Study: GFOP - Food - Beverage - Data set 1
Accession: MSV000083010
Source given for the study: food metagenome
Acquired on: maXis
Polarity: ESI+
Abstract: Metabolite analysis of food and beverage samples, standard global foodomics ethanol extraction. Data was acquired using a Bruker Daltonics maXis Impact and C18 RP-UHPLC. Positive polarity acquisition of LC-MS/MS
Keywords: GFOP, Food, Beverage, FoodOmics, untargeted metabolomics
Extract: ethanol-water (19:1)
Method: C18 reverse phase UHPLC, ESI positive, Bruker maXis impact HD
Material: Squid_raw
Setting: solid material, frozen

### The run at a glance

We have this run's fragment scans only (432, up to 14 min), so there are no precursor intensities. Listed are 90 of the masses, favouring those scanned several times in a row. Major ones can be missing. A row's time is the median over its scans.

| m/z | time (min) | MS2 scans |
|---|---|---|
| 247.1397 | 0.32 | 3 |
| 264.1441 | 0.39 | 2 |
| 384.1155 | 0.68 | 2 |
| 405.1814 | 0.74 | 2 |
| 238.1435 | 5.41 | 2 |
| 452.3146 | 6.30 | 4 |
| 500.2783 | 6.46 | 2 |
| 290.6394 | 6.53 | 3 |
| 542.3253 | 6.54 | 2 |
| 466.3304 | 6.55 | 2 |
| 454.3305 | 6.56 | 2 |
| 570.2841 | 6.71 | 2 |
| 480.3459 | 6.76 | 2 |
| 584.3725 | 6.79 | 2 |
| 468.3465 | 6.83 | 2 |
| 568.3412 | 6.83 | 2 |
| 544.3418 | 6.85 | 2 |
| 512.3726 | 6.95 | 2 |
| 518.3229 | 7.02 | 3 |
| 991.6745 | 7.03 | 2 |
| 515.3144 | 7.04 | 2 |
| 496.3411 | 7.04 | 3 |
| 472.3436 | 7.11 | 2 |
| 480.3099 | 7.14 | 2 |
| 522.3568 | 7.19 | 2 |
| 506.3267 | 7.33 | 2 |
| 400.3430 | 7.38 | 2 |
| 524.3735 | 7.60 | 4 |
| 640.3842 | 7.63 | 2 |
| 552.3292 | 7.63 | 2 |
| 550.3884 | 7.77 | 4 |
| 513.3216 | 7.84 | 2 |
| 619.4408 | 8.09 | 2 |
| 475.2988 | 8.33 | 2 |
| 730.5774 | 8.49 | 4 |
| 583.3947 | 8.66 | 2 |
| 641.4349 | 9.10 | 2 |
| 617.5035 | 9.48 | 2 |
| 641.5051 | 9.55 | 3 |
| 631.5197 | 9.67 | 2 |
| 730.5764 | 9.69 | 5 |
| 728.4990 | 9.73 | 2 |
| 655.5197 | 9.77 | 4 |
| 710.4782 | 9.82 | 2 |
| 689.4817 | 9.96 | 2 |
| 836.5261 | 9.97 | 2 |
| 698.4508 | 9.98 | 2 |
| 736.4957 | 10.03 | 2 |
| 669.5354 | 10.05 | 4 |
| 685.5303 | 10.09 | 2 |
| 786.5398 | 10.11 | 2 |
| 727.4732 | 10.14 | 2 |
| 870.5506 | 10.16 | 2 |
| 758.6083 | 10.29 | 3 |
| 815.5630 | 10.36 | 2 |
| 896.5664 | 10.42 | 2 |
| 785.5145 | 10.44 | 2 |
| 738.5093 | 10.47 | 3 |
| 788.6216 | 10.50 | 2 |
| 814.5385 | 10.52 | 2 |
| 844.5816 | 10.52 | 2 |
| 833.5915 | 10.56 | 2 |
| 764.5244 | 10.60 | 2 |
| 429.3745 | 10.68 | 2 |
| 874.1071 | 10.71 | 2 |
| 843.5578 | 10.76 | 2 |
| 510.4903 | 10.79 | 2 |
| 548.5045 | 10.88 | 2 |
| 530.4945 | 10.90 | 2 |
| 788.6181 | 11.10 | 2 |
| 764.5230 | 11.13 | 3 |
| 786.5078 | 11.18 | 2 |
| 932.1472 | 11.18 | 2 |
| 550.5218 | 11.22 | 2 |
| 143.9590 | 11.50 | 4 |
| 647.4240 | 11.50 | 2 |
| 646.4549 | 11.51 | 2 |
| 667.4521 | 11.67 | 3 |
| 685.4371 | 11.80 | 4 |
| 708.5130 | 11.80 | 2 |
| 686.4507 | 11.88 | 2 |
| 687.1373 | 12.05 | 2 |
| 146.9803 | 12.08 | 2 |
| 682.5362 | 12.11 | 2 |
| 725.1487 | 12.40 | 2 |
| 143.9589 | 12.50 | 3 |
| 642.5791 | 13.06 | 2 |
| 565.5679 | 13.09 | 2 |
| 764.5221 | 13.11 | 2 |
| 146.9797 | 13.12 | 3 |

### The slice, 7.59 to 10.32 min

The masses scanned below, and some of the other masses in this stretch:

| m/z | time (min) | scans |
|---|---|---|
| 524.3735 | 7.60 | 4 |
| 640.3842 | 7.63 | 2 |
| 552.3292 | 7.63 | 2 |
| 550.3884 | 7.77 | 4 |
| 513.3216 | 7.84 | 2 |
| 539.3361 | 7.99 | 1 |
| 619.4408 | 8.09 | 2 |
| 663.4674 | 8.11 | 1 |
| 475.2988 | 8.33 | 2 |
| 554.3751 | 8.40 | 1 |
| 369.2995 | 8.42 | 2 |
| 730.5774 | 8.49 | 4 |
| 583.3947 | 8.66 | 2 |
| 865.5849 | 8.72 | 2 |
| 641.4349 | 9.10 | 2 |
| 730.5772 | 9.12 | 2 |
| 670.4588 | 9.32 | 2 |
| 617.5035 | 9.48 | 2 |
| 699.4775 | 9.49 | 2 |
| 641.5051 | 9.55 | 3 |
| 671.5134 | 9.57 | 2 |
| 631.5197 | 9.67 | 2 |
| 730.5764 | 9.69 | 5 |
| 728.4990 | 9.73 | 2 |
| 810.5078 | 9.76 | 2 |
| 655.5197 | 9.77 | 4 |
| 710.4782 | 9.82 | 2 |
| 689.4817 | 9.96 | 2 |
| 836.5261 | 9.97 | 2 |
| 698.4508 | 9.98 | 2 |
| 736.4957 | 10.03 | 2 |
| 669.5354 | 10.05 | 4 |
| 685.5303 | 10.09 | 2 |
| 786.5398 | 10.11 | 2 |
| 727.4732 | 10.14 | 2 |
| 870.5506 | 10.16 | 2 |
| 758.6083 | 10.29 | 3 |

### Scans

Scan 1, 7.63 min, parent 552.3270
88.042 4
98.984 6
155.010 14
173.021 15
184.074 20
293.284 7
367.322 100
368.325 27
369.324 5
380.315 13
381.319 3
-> A weak lead: LPS 20:1, C26H50NO9P, [M+H]+. (p = 0.64).
Peak assignments: 380.315: C23H42NO3+; 367.322: C23H43O3+; 293.284: C20H37O+; 173.021: C3H10O6P+; 155.010: C3H8O5P+; 98.984: H4O4P+

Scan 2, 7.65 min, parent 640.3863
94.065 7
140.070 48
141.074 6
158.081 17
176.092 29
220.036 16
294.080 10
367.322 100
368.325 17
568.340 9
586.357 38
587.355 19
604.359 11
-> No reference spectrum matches. Formula: undetermined. Mass differences fit 3 H2O to 586.357. Small ions: 94.065 C6H8N+.

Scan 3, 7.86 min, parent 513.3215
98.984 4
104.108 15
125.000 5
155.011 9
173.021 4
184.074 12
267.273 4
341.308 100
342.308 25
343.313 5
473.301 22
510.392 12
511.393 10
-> Likely the lipid LPG 18:0 (C24H49O9P, [M+H]+). (p = 0.79).
Peak assignments: 341.308: C21H41O3+; 173.021: C3H10O6P+; 155.011: C3H8O5P+; 125.000: C2H6O4P+

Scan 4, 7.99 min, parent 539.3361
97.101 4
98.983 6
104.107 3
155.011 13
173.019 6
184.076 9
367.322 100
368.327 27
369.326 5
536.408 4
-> Likely the lipid LPG 20:1 (C26H51O9P, [M+H]+). (p = 0.71).
Peak assignments: 367.322: C23H43O3+; 155.011: C3H8O5P+

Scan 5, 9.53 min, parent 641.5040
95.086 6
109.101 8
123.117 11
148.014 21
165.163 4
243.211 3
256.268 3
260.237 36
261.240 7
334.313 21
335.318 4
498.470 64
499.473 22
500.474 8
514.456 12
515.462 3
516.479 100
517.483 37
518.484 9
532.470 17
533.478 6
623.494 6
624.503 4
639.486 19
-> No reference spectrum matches. Formula: undetermined. Small ions: 123.117 C9H15+, 109.101 C8H13+, 95.086 C7H11+.

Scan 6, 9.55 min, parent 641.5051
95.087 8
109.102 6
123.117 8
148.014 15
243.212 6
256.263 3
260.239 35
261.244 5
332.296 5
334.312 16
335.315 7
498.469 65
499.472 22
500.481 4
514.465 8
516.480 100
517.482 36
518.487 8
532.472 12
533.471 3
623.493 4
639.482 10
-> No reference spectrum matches. Formula: undetermined. Small ions: 123.117 C9H15+, 109.102 C8H13+, 95.087 C7H11+.

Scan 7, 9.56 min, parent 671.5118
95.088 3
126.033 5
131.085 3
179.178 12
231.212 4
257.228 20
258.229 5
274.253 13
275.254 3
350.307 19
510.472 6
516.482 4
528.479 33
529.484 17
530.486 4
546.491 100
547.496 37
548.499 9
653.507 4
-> Ion formula probably C38H71O9+. This ion alone may not settle the call. Some main peaks are unassigned, so the spectrum may be mixed.

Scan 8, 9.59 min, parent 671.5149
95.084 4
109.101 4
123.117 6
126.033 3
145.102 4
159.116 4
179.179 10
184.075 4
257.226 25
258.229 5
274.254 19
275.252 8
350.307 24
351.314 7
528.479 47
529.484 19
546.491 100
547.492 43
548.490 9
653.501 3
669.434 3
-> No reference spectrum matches. Ranked ion formulas (unconfirmed): C37H72N2O6P+, score 0.34. Small ions: 123.117 C9H15+.

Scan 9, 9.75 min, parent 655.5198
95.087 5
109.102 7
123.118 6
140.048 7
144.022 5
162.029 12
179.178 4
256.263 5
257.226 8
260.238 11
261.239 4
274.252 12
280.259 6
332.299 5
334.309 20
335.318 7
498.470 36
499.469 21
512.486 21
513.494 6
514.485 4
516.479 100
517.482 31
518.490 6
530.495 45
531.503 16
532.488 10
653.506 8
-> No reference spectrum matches. Formula: undetermined. Small ions: 123.118 C9H15+, 109.102 C8H13+.

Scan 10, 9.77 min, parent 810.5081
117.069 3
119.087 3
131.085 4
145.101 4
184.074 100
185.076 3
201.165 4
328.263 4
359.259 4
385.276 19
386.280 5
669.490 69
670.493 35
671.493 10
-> Ion formula probably C47H73NO8P+. (p = 0.79). Class: Glycerophospholipids.
Peak assignments: 669.490: C45H65O4+; 385.276: C25H37O3+; 328.263: C22H34NO+; 145.101: C11H13+

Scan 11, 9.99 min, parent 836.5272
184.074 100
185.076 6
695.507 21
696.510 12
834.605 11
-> Ion formula probably C49H75NO8P+. (p = 0.59). Class: Glycerophospholipids.
Peak assignments: 695.507: C47H67O4+

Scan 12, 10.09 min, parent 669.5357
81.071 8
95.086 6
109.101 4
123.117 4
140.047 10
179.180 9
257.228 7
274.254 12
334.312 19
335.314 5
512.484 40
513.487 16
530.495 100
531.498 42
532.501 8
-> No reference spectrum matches. Formula: undetermined. Small ions: 95.086 C7H11+, 81.071 C6H9+.

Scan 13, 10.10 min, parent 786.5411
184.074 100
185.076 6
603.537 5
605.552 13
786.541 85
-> Ion formula probably C46H77NO7P+. This ion alone may not settle the call. (p = 0.60).
Peak assignments: 786.541: C46H77NO7P+ precursor; 605.552: C39H73O4+; 603.537: C39H71O4+

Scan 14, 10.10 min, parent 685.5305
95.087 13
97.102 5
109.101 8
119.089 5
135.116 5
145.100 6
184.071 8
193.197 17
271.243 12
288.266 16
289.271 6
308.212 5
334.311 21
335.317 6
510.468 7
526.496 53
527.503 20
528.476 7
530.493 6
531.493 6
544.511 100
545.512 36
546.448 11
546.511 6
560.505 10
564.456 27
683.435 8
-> Composition C38H74N2O6P+; not identified further. (p = 0.94). Class: Organic phosphoric acids and derivatives.
Peak assignments: 564.456: C34H63NO3P+; 560.505: C36H66NO3+; 544.511: C36H66NO2+; 531.493: C32H68O3P+; 530.493: C35H64NO2+; 510.468: C35H60NO+; 334.311: C22H40NO+; 271.243: C20H31+; 145.100: C11H13+; 109.101: C8H13+; 97.102: C7H13+; 95.087: C7H11+

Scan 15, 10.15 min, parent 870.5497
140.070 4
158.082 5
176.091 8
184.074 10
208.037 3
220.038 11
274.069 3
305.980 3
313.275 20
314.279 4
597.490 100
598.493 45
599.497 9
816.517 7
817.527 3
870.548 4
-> C46H81NO12P+; most likely C46H80NO12P as [M+H]+. No structure assigned. (p = 0.76).
Peak assignments: 870.548: C46H81NO12P+ precursor; 816.517: C46H75NO9P+ (3 H2O lost); 313.275: C19H37O3+; 220.038: C7H11NO5P+; 176.091: C7H14NO4+; 158.082: C7H12NO3+; 140.070: C7H10NO2+
Ranked candidates for C46H80NO12P [M+H]+: CCC=CCC=CCC=CCC=CCC=CCCCC(=O)OC(COC(=O)CCCCCCCCCCCCCCC)COP(=O)(O)OCCNCC1(O)OCC(O)C1O (in silico) 14%; none of these 86%

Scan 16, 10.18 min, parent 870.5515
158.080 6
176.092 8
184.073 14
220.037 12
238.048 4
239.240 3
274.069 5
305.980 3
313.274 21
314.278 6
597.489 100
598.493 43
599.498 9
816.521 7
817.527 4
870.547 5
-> C46H81NO12P+; most likely C46H80NO12P as [M+H]+. No structure assigned. (p = 0.76).
Peak assignments: 870.547: C46H81NO12P+ precursor; 816.521: C46H75NO9P+ (3 H2O lost); 313.274: C19H37O3+; 274.069: C7H17NO8P+; 220.037: C7H11NO5P+; 176.092: C7H14NO4+
Ranked candidates for C46H80NO12P [M+H]+: CCC=CCC=CCC=CCC=CCC=CCCCC(=O)OC(COC(=O)CCCCCCCCCCCCCCC)COP(=O)(O)OCCNCC1(O)OCC(O)C1O (in silico) 14%; none of these 86%

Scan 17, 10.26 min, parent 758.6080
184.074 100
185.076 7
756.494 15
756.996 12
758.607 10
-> Ion formula probably C43H85NO7P+. (p = 0.84) Class: Glycerophospholipids. This scan alone may not settle the call.

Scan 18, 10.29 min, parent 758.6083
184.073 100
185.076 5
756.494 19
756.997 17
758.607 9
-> Ion formula probably C43H85NO7P+. (p = 0.87) Class: Glycerophospholipids.

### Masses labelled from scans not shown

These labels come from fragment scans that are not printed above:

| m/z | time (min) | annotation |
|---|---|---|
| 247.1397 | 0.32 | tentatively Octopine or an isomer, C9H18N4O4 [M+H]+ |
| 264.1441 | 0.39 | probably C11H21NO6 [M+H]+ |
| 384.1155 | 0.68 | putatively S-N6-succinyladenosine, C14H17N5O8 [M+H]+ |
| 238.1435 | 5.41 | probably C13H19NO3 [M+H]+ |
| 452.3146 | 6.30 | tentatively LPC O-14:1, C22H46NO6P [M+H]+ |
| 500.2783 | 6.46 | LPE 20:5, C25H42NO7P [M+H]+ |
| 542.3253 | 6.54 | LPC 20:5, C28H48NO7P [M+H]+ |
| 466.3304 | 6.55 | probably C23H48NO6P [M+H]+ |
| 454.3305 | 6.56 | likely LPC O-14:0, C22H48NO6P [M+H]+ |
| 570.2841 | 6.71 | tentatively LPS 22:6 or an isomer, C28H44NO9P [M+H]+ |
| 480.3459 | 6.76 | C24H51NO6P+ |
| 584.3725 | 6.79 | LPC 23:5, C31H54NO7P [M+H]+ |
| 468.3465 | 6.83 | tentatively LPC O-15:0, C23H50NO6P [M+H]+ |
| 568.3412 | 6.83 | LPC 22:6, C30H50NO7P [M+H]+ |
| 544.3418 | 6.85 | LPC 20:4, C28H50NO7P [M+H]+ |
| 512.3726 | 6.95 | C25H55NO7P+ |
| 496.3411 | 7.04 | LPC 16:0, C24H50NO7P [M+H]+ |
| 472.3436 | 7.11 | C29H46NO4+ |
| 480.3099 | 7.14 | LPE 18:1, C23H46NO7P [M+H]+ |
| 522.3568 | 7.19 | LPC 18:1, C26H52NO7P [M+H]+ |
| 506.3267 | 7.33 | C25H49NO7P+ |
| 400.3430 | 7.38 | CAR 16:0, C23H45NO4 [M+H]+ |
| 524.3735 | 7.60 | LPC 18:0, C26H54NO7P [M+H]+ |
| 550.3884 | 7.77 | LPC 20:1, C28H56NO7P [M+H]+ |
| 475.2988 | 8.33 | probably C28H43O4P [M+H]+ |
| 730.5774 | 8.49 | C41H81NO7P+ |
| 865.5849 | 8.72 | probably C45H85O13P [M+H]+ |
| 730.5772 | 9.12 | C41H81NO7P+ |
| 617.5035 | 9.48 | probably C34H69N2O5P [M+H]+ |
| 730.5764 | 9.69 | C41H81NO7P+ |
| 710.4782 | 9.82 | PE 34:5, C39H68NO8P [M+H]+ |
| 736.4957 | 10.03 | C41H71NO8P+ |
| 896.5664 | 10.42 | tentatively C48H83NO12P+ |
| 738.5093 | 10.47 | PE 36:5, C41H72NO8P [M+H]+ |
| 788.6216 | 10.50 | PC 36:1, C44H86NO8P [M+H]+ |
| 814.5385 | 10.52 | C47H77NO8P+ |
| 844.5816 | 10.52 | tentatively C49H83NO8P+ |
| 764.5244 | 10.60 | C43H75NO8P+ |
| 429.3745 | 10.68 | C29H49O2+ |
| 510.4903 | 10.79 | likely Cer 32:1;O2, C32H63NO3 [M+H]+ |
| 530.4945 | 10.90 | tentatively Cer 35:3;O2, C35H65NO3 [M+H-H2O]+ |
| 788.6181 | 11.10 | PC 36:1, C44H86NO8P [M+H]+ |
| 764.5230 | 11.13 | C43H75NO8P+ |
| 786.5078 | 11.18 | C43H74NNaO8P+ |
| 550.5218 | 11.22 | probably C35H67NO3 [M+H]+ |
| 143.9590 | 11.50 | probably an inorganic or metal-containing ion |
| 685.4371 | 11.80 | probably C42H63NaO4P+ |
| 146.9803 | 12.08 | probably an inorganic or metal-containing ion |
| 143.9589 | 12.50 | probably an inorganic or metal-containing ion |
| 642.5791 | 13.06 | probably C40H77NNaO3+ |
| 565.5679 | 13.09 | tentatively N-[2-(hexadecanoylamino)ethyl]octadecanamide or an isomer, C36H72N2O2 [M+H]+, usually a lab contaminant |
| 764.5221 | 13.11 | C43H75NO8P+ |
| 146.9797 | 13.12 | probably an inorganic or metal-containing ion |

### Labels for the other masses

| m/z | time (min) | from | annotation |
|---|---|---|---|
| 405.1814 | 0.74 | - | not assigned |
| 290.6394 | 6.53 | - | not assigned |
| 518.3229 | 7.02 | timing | probably [M+Na]+ of the molecule that gives 496.3411 (LPC 16:0) |
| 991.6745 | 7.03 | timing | probably [2M+H]+ of the molecule that gives 496.3411 (LPC 16:0) |
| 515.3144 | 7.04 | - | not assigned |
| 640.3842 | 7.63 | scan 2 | not assigned |
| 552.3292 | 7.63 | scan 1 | tentatively LPS 20:1, C26H50NO9P [M+H]+ |
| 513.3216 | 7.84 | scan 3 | likely LPG 18:0, C24H49O9P [M+H]+ |
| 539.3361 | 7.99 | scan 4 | likely LPG 20:1, C26H51O9P [M+H]+ |
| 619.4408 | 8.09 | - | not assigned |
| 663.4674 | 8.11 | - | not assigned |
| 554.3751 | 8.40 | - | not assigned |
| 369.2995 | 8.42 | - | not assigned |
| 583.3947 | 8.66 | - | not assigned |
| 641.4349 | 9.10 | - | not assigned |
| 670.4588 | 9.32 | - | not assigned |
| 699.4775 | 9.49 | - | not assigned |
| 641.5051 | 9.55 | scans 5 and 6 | not assigned |
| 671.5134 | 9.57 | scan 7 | tentatively C38H71O9+ (the spectrum may be mixed) |
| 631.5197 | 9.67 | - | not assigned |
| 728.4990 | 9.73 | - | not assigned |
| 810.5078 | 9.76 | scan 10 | tentatively C47H73NO8P+ |
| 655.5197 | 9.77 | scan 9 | not assigned |
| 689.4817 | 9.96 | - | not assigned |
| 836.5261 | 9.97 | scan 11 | tentatively C49H75NO8P+ |
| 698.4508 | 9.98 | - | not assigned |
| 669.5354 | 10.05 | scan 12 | not assigned |
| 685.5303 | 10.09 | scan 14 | C38H74N2O6P+ |
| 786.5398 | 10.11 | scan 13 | tentatively C46H77NO7P+ |
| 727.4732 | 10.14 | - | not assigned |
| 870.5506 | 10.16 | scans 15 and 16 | probably C46H80NO12P [M+H]+ |
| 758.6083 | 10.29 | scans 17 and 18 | tentatively C43H85NO7P+ |
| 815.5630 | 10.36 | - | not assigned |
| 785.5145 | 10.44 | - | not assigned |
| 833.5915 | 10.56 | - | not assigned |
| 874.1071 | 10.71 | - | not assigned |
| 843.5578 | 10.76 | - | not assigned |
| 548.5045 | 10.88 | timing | probably [M+H]+ of the molecule that gives 530.4945 (tentatively Cer 35:3;O2) |
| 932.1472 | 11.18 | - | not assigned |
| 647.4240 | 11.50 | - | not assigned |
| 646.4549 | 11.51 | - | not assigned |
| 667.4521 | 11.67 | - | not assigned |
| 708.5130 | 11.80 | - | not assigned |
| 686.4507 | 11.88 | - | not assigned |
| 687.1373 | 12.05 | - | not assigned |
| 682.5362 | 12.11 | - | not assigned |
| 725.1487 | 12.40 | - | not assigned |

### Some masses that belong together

- At 7.04 min, 3 masses probably come from one molecule, LPC 16:0 (C24H50NO7P): 496.3411 [M+H]+, 518.3229 [M+Na]+ and 991.6745 [2M+H]+.
- At 10.90 min, 2 masses probably come from one molecule, tentatively Cer 35:3;O2 (C35H65NO3): 530.4945 [M+H-H2O]+ and 548.5045 [M+H]+.